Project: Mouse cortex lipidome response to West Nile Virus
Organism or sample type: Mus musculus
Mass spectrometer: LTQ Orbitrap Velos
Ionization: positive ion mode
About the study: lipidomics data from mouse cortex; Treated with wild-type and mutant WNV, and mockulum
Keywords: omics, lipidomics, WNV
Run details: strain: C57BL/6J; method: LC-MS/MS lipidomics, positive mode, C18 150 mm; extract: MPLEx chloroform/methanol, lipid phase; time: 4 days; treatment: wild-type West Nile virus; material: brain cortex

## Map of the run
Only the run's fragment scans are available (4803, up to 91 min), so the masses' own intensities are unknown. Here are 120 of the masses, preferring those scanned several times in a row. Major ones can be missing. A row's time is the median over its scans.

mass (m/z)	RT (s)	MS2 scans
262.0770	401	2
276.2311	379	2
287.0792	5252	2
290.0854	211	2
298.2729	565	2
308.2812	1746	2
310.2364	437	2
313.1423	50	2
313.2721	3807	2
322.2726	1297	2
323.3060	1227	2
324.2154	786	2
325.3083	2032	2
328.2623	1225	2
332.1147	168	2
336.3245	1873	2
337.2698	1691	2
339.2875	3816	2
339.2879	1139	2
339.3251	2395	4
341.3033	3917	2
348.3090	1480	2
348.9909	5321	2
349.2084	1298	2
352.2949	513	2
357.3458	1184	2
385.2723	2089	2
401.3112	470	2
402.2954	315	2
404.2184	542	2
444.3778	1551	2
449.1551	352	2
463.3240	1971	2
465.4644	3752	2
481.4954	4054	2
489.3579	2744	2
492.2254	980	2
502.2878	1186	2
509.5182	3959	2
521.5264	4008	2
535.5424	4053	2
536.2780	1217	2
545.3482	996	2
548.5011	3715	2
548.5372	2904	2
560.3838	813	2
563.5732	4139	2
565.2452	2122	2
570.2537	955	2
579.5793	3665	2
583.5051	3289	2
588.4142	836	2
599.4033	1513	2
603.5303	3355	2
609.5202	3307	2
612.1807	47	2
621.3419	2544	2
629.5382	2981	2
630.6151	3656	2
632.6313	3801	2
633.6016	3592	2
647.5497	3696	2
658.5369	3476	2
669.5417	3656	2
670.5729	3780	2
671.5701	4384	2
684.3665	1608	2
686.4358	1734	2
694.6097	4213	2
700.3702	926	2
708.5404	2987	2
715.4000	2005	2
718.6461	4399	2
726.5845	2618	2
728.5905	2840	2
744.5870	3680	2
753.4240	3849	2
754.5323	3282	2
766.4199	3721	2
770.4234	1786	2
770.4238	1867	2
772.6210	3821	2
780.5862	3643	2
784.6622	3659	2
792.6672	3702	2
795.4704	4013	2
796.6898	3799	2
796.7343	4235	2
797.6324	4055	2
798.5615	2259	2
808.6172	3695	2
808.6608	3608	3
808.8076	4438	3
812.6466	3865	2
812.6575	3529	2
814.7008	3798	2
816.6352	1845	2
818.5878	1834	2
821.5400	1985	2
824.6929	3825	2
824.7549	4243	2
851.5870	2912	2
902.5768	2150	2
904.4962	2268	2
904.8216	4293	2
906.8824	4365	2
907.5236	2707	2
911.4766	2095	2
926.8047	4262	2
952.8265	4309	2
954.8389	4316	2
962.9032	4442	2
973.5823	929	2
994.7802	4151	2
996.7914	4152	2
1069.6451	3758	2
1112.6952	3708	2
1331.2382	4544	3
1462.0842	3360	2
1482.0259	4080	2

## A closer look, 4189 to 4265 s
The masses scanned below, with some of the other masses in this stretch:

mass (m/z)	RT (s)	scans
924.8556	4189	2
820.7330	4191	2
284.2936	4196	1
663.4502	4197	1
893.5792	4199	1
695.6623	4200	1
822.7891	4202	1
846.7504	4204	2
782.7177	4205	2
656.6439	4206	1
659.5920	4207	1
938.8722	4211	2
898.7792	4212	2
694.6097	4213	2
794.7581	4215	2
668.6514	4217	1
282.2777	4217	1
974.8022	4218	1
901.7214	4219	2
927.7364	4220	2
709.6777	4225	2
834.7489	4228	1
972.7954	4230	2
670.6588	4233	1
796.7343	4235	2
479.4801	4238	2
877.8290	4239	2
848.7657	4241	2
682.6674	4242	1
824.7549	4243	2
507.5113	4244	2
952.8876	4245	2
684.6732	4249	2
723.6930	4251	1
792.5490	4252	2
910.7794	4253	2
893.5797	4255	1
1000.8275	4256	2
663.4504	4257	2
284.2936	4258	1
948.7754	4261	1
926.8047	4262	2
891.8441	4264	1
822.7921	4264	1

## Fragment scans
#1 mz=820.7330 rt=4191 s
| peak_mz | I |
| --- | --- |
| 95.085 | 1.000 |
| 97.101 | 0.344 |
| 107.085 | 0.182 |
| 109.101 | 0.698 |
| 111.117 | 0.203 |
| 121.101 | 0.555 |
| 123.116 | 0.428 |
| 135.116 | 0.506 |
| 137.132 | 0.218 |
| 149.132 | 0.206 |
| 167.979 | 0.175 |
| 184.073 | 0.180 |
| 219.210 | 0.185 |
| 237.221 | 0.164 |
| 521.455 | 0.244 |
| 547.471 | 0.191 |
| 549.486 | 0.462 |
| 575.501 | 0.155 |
Level 3: TG 48:2 | C51H94O6 | [M+NH4]+.
Assigned peaks: 575.501 = C37H67O4+; 549.486 = C35H65O4+; 547.471 = C35H63O4+; 521.455 = C33H61O4+; 237.221 = C16H29O+; 219.210 = C16H27+; 149.132 = C11H17+; 137.132 = C10H17+; 135.116 = C10H15+; 123.116 = C9H15+; 121.101 = C9H13+; 111.117 = C8H15+; 109.101 = C8H13+; 107.085 = C8H11+; 97.101 = C7H13+; 95.085 = C7H11+

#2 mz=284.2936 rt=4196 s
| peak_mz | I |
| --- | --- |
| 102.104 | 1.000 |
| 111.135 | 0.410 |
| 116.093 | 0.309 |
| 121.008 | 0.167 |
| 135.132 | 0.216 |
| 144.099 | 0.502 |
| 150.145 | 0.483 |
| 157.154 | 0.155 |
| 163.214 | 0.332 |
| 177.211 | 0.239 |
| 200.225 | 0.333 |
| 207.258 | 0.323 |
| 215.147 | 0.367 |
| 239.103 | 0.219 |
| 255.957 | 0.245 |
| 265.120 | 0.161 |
Composition C18H38NO+; not identified further.

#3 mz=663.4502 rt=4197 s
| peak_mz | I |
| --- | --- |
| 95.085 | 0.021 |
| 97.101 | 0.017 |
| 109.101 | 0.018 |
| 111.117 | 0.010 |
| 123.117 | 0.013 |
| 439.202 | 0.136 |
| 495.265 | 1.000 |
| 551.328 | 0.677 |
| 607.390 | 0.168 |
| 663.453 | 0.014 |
Likely Tris(2,4-di-tert-butylphenyl)phosphate, CC(C)(C)c1ccc(OP(=O)(Oc2ccc(C(C)(C)C)cc2C(C)(C)C)Oc2ccc(C(C)(C)C)cc2C(C)(C)C)c(C(C)(C)C)c1 (C42H63O4P, [M+H]+).
Structure candidates for C42H63O4P [M+H]+, most likely first: Tris(2,4-di-tert-butylphenyl)phosphate, CC(C)(C)c1ccc(OP(=O)(Oc2ccc(C(C)(C)C)cc2C(C)(C)C)Oc2ccc(C(C)(C)C)cc2C(C)(C)C)c(C(C)(C)C)c1 (0.80); tris(3,5-ditert-butylphenyl) phosphate, CC(C)(C)c1cc(OP(=O)(Oc2cc(C(C)(C)C)cc(C(C)(C)C)c2)Oc2cc(C(C)(C)C)cc(C(C)(C)C)c2)cc(C(C)(C)C)c1 (0.04); other (0.16)
Assigned peaks: 663.453 = precursor; 607.390 = C38H56O4P+ loss of C4H8; 551.328 = C34H48O4P+; 495.265 = C30H40O4P+; 439.202 = C26H32O4P+

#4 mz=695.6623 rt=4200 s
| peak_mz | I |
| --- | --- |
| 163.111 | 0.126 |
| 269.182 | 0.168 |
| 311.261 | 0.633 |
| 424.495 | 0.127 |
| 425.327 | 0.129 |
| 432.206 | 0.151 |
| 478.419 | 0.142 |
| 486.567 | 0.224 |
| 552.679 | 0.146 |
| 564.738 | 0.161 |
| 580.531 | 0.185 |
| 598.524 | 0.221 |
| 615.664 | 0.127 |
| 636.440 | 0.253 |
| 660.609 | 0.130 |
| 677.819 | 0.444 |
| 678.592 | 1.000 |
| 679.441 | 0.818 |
Tentative composition C43H87N2O4+. Another ion of the same compound would help confirm this.

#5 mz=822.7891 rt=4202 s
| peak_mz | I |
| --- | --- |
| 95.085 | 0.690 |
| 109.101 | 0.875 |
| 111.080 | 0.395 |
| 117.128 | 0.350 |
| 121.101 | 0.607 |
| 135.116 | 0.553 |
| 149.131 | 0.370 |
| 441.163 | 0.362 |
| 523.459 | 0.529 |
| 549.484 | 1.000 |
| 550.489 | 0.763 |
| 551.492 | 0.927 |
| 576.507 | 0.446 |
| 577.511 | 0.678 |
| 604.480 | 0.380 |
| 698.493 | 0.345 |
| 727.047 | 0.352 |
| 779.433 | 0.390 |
Tentative composition C52H104NO5+. A better scan would help confirm this.

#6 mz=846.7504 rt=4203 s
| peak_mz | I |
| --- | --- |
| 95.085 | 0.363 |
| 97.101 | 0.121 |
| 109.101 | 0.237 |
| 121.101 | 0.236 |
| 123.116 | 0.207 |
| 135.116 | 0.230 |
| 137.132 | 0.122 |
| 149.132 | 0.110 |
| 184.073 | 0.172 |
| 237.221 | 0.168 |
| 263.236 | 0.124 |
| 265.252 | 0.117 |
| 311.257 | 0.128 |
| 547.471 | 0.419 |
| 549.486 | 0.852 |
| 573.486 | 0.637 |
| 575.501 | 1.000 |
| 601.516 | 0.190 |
[M+NH4]+ of TG 50:3, C53H96O6 (rule-based lipid annotation). Only the total of carbons and double bonds is known.
Assigned peaks: 601.516 = C39H69O4+; 575.501 = C37H67O4+; 573.486 = C37H65O4+; 549.486 = C35H65O4+; 547.471 = C35H63O4+; 311.257 = C19H35O3+; 265.252 = C18H33O+; 263.236 = C18H31O+; 237.221 = C16H29O+; 149.132 = C11H17+; 137.132 = C10H17+; 135.116 = C10H15+; 123.116 = C9H15+; 121.101 = C9H13+; 109.101 = C8H13+; 97.101 = C7H13+; 95.085 = C7H11+

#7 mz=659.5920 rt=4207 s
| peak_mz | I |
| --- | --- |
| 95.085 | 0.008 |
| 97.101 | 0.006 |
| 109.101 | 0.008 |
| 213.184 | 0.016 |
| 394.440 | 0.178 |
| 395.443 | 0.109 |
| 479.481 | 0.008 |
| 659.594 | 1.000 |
Tentative composition C41H80NaO4+. Another ion of the same compound would help confirm this.

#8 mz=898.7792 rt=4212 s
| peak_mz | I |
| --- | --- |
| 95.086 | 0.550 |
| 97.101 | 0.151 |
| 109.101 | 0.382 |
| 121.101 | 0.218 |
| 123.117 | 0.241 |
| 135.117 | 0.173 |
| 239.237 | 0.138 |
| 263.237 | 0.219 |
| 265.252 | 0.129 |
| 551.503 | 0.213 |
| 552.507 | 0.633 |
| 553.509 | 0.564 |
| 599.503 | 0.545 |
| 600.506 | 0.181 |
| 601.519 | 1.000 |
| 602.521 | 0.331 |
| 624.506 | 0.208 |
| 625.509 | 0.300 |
Level 3: TG 54:5 | C57H100O6 | [M+NH4]+.
Assigned peaks: 601.519 = C39H69O4+; 599.503 = C39H67O4+; 551.503 = C35H67O4+; 265.252 = C18H33O+; 263.237 = C18H31O+; 239.237 = C16H31O+; 135.117 = C10H15+; 123.117 = C9H15+; 121.101 = C9H13+; 109.101 = C8H13+; 97.101 = C7H13+; 95.086 = C7H11+

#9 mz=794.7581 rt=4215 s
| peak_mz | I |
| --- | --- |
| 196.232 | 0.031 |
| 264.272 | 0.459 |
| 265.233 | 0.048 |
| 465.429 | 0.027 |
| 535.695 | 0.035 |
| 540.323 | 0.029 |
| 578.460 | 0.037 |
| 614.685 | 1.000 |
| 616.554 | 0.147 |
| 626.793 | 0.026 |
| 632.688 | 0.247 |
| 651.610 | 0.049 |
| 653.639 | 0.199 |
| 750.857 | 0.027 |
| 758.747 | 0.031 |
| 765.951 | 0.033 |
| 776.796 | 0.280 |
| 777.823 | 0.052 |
Tentative composition C50H100NO5+. A better scan would help confirm this.

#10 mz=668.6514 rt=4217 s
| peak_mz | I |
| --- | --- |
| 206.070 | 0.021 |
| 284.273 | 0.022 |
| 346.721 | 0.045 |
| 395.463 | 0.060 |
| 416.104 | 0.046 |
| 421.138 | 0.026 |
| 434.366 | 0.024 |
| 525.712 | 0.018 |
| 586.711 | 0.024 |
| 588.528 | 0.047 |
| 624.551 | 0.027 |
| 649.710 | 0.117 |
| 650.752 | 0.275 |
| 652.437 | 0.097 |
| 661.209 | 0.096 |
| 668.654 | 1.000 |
Tentative composition C42H86NO4+. A better scan would help confirm this.

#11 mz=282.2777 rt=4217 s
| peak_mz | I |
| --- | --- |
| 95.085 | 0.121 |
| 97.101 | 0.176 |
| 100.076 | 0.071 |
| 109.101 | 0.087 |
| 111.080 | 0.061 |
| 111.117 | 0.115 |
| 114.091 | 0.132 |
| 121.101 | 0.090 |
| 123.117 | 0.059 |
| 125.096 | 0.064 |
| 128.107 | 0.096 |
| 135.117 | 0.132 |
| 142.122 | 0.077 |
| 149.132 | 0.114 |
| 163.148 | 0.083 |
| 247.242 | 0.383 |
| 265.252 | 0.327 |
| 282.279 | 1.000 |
Tentatively the lipid FA 18:1 amide (C18H35NO, [M+H]+).
Assigned peaks: 282.279 = precursor; 265.252 = C18H33O+ loss of NH3; 247.242 = C18H31+ loss of H2O + NH3; 149.132 = C11H17+; 142.122 = C8H16NO+; 135.117 = C10H15+; 128.107 = C7H14NO+; 125.096 = C8H13O+; 123.117 = C9H15+; 121.101 = C9H13+; 114.091 = C6H12NO+; 111.117 = C8H15+; 111.080 = C7H11O+; 109.101 = C8H13+; 100.076 = C5H10NO+; 97.101 = C7H13+; 95.085 = C7H11+

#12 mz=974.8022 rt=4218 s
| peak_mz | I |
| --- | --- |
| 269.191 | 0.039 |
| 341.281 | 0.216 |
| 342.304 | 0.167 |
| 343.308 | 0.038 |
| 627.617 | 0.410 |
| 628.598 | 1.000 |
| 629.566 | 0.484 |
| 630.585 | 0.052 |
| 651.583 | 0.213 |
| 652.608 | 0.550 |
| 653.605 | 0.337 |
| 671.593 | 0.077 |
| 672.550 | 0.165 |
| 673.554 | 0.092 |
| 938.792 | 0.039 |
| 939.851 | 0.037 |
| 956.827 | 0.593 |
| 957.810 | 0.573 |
Tentative composition C63H106NO6+. The selected precursor is its M+2 isotope peak.

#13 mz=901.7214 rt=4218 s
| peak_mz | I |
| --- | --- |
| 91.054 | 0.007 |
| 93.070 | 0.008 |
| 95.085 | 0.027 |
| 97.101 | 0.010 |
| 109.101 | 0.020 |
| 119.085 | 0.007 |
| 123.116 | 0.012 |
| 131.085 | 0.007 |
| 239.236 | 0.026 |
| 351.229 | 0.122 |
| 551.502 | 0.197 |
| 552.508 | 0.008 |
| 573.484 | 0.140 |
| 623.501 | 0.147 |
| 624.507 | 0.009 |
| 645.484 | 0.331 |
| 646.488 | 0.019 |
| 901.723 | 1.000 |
Tentative composition C57H98NaO6+.
Assigned peaks: 901.723 = precursor; 645.484 = C41H66NaO4+; 351.229 = C22H32NaO2+; 239.236 = C16H31O+; 109.101 = C8H13+; 95.085 = C7H11+

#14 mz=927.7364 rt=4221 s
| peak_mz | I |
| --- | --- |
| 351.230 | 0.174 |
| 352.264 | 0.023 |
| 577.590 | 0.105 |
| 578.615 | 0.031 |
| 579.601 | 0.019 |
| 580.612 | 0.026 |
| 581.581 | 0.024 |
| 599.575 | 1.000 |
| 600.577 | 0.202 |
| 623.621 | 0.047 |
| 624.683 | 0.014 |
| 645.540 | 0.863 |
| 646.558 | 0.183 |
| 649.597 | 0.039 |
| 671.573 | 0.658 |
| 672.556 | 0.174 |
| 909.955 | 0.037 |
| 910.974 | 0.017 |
Tentative composition C59H100NaO6+.
Assigned peaks: 645.540 = C39H74NaO5+; 577.590 = C39H77O2+

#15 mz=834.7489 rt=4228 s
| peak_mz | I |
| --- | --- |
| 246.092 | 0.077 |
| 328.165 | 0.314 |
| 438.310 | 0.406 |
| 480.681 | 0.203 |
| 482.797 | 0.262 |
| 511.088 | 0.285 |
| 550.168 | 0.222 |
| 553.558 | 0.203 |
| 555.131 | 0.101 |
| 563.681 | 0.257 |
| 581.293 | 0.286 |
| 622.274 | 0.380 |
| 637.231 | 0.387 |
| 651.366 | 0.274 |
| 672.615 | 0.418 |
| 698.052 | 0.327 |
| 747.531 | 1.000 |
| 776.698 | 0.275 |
Tentative composition C52H100NO6+. A better scan would help confirm this.

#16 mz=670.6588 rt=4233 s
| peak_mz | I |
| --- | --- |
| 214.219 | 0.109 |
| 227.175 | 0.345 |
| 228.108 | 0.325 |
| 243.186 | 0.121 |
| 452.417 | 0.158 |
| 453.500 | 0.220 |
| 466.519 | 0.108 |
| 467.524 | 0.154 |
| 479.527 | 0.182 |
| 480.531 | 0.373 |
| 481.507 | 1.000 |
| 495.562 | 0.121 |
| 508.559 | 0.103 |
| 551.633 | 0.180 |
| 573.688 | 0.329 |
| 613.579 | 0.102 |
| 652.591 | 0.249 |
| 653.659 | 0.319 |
Tentative composition C42H86NO4+. The selected precursor is its M+2 isotope peak.

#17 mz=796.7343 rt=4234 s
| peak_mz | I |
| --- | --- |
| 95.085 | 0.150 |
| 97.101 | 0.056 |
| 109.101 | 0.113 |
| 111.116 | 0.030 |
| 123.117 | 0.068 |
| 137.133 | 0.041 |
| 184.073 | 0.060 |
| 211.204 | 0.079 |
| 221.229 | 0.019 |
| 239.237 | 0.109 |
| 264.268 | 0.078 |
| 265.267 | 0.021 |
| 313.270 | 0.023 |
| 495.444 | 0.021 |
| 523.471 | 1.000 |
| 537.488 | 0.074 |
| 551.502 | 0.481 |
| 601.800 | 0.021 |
Lipid: TG 46:0 (C49H94O6, [M+NH4]+). Only the total of carbons and double bonds is known.
Assigned peaks: 551.502 = C35H67O4+; 537.488 = C34H65O4+; 523.471 = C33H63O4+; 264.268 = C18H34N+; 239.237 = C16H31O+; 211.204 = C14H27O+; 137.133 = C10H17+; 123.117 = C9H15+; 109.101 = C8H13+; 97.101 = C7H13+; 95.085 = C7H11+

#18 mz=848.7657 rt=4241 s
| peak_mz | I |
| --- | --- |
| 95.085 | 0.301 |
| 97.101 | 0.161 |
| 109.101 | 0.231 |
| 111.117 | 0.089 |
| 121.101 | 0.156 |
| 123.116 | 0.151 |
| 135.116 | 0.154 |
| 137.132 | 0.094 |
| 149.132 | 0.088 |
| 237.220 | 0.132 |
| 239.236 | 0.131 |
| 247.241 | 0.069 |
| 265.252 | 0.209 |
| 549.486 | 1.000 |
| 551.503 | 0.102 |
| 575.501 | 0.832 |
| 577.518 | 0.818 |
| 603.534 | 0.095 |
triacylglycerol; TG 50:2; C53H98O6; [M+NH4]+.
Assigned peaks: 603.534 = C39H71O4+; 577.518 = C37H69O4+; 575.501 = C37H67O4+; 551.503 = C35H67O4+; 549.486 = C35H65O4+; 265.252 = C18H33O+; 247.241 = C18H31+; 239.236 = C16H31O+; 237.220 = C16H29O+; 149.132 = C11H17+; 137.132 = C10H17+; 135.116 = C10H15+; 123.116 = C9H15+; 121.101 = C9H13+; 111.117 = C8H15+; 109.101 = C8H13+; 97.101 = C7H13+; 95.085 = C7H11+

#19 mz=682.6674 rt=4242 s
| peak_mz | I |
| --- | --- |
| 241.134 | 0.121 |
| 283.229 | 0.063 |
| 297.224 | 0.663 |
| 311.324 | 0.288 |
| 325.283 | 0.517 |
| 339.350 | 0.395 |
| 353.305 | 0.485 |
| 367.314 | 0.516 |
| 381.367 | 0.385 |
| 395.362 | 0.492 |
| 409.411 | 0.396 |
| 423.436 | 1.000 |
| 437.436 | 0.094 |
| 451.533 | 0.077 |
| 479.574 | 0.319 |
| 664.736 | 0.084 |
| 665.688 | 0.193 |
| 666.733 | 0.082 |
Tentative composition C43H88NO4+. Much of the strong signal is not assigned to this ion.

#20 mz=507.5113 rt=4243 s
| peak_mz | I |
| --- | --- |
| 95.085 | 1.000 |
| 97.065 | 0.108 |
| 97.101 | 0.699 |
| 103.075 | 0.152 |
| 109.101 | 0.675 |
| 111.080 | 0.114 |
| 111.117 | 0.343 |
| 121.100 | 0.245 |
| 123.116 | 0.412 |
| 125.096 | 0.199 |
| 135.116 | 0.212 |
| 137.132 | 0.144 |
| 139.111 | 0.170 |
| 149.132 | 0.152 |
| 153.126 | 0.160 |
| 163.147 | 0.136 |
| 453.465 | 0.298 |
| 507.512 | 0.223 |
Tentative composition C34H67O2+.
Assigned peaks: 507.512 = precursor; 453.465 = C30H61O2+ loss of C4H6; 163.147 = C12H19+; 153.126 = C10H17O+; 149.132 = C11H17+; 139.111 = C9H15O+; 137.132 = C10H17+; 135.116 = C10H15+; 125.096 = C8H13O+; 123.116 = C9H15+; 121.100 = C9H13+; 111.117 = C8H15+; 111.080 = C7H11O+; 109.101 = C8H13+; 103.075 = C5H11O2+; 97.101 = C7H13+; 97.065 = C6H9O+; 95.085 = C7H11+

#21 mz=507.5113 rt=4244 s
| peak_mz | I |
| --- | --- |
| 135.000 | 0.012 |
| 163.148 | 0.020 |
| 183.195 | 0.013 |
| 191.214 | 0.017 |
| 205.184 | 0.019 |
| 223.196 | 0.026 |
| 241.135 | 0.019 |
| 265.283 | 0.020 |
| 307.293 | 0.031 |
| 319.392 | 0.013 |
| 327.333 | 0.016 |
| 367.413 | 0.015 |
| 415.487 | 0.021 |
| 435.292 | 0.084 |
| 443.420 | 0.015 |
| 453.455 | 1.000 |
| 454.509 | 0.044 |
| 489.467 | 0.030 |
Tentative composition C34H67O2+. A better scan would help confirm this. Much of the strong signal is not assigned to this ion.

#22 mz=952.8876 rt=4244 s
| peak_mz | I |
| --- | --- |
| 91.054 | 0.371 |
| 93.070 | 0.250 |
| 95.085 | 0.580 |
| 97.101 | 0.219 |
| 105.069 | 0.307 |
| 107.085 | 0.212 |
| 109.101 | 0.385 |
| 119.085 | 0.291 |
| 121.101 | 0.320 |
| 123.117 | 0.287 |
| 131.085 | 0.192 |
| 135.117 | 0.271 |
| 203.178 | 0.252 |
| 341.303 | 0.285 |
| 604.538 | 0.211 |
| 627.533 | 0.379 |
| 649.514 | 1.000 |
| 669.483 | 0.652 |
By mass alone: 135.117 C10H15+, 131.085 C10H11+, 123.117 C9H15+, 121.101 C9H13+, 119.085 C9H11+, 109.101 C8H13+, 107.085 C8H11+, 105.069 C8H9+, 97.101 C7H13+, 95.085 C7H11+, 93.070 C7H9+, 91.054 C7H7+. Formula: undetermined. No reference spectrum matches.

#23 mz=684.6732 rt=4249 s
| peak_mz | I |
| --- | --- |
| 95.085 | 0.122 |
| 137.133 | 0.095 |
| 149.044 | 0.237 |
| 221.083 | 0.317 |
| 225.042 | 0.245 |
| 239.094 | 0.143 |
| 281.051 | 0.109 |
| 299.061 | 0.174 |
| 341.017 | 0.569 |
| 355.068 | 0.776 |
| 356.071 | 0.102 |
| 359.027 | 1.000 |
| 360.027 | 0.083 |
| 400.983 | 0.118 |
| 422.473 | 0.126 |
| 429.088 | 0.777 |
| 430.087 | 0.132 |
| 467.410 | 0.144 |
By mass alone: 137.133 C10H17+, 95.085 C7H11+. Formula: undetermined. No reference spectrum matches.

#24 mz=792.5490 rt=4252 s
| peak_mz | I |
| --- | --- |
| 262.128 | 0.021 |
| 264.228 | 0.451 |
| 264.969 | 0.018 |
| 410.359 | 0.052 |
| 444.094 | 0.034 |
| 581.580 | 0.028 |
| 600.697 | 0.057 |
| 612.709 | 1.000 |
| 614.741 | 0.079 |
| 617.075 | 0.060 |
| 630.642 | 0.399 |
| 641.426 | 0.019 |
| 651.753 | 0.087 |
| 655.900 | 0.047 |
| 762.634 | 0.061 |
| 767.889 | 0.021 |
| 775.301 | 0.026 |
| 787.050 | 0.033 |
Composition C45H79NO8P+; not identified further. A better scan would help confirm this. Much of the strong signal is not assigned to this ion.

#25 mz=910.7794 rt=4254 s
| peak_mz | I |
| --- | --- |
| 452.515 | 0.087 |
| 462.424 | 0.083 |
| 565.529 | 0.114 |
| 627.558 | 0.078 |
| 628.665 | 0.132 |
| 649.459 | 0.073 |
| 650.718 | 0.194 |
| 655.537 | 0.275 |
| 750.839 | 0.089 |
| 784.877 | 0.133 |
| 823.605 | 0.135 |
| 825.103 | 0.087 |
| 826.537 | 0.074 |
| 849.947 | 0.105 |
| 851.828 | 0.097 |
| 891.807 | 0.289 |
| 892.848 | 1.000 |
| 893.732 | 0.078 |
Tentative composition C58H104NO6+.

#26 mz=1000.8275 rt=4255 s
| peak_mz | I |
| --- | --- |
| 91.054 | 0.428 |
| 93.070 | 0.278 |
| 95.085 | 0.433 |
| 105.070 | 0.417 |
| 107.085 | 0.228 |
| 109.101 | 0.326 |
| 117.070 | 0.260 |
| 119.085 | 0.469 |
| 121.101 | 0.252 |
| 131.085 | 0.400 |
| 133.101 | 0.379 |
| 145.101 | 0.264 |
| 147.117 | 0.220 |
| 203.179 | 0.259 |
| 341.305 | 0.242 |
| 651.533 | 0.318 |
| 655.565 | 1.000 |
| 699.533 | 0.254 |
Lipid: TG 62:10 (C65H106O6, [M+NH4]+).
Assigned peaks: 699.533 = C47H71O4+; 655.565 = C43H75O4+; 651.533 = C43H71O4+; 341.305 = C21H41O3+; 203.179 = C15H23+; 147.117 = C11H15+; 145.101 = C11H13+; 133.101 = C10H13+; 131.085 = C10H11+; 121.101 = C9H13+; 119.085 = C9H11+; 117.070 = C9H9+; 109.101 = C8H13+; 107.085 = C8H11+; 105.070 = C8H9+; 95.085 = C7H11+; 93.070 = C7H9+; 91.054 = C7H7+

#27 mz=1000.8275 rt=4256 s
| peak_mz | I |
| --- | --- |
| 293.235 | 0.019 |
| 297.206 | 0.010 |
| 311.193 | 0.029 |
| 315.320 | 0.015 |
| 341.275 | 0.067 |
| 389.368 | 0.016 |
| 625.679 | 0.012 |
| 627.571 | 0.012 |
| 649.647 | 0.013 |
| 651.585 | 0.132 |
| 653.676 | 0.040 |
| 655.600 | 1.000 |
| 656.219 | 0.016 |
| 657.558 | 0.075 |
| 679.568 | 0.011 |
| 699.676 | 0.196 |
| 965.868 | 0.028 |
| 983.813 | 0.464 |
Tentative composition C65H110NO6+.
Assigned peaks: 699.676 = C51H87+; 657.558 = C46H73O2+; 655.600 = C44H79O3+; 651.585 = C48H75+

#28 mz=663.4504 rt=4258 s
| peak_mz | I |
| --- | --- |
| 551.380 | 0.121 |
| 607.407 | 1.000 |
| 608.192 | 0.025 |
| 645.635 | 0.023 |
Composition C42H64O4P+; not identified further. A better scan would help confirm this.

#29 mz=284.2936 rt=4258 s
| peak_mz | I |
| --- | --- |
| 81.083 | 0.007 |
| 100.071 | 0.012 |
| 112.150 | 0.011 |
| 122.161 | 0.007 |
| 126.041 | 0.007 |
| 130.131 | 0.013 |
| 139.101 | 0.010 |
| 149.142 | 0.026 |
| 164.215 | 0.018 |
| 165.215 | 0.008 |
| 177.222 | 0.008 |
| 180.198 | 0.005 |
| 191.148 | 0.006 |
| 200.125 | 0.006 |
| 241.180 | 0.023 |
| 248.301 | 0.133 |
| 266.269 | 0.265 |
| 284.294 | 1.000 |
Tentative composition C18H38NO+.

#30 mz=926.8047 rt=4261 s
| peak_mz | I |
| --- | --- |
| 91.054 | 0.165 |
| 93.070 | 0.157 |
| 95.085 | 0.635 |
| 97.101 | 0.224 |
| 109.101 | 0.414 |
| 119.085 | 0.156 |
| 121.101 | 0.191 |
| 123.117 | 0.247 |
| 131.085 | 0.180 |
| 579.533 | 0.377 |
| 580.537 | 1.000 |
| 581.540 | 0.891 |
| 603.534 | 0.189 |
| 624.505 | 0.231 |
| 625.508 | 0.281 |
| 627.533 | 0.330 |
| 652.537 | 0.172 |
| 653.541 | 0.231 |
Tentative composition C59H106NO6+. The selected precursor is its M+2 isotope peak.

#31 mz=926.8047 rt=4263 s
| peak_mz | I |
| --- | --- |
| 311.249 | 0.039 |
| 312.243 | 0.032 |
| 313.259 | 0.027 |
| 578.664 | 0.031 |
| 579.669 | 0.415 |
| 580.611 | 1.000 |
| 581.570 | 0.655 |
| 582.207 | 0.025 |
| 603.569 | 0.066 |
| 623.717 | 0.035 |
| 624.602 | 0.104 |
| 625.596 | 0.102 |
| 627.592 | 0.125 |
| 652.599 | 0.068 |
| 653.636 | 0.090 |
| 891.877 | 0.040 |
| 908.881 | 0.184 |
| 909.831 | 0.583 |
Tentative composition C59H106NO6+. The selected precursor is its M+2 isotope peak.

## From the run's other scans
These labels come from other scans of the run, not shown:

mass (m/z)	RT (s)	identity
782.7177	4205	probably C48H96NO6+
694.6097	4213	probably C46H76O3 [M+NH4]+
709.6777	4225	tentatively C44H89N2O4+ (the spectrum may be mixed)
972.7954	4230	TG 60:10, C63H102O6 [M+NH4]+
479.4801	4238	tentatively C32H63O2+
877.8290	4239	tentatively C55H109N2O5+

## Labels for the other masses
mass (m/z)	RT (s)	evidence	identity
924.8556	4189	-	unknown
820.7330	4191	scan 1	TG 48:2, C51H94O6 [M+NH4]+
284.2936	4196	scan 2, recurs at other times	probably C18H38NO+ (perhaps background, or a peak's tail)
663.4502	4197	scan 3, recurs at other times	likely Tris(2,4-di-tert-butylphenyl)phosphate, C42H63O4P [M+H]+, usually a lab contaminant (perhaps background, or a peak's tail)
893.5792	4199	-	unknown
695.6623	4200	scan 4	tentatively C43H87N2O4+
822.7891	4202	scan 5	tentatively C52H104NO5+
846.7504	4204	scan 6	TG 50:3, C53H96O6 [M+NH4]+
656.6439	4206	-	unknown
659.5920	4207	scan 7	tentatively C41H80NaO4+
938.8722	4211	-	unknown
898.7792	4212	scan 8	TG 54:5, C57H100O6 [M+NH4]+
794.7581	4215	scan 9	tentatively C50H100NO5+
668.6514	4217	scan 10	tentatively C42H86NO4+
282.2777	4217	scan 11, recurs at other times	tentatively FA 18:1 amide, C18H35NO [M+H]+, usually a lab contaminant (perhaps background, or a peak's tail)
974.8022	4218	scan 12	perhaps an isotope peak of C63H106NO6+
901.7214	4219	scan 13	tentatively C57H98NaO6+
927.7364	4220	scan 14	tentatively C59H100NaO6+
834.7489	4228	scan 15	tentatively C52H100NO6+
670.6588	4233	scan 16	perhaps an isotope peak of C42H86NO4+
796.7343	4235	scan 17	TG 46:0, C49H94O6 [M+NH4]+
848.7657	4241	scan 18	TG 50:2, C53H98O6 [M+NH4]+
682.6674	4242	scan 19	tentatively C43H88NO4+ (the spectrum may be mixed)
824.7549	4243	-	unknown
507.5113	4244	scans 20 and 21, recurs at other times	tentatively C34H67O2+ (perhaps background, or a peak's tail)
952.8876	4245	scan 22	unknown
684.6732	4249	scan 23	unknown
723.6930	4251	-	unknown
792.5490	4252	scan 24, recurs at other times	probably C45H79NO8P+ (the spectrum may be mixed) (perhaps background, or a peak's tail)
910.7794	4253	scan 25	tentatively C58H104NO6+
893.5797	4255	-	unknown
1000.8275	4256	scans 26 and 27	TG 62:10, C65H106O6 [M+NH4]+
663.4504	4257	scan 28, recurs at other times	probably C42H64O4P+ (perhaps background, or a peak's tail)
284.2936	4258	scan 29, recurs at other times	tentatively C18H38NO+ (perhaps background, or a peak's tail)
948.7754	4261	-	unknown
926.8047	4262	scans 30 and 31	perhaps an isotope peak of C59H106NO6+
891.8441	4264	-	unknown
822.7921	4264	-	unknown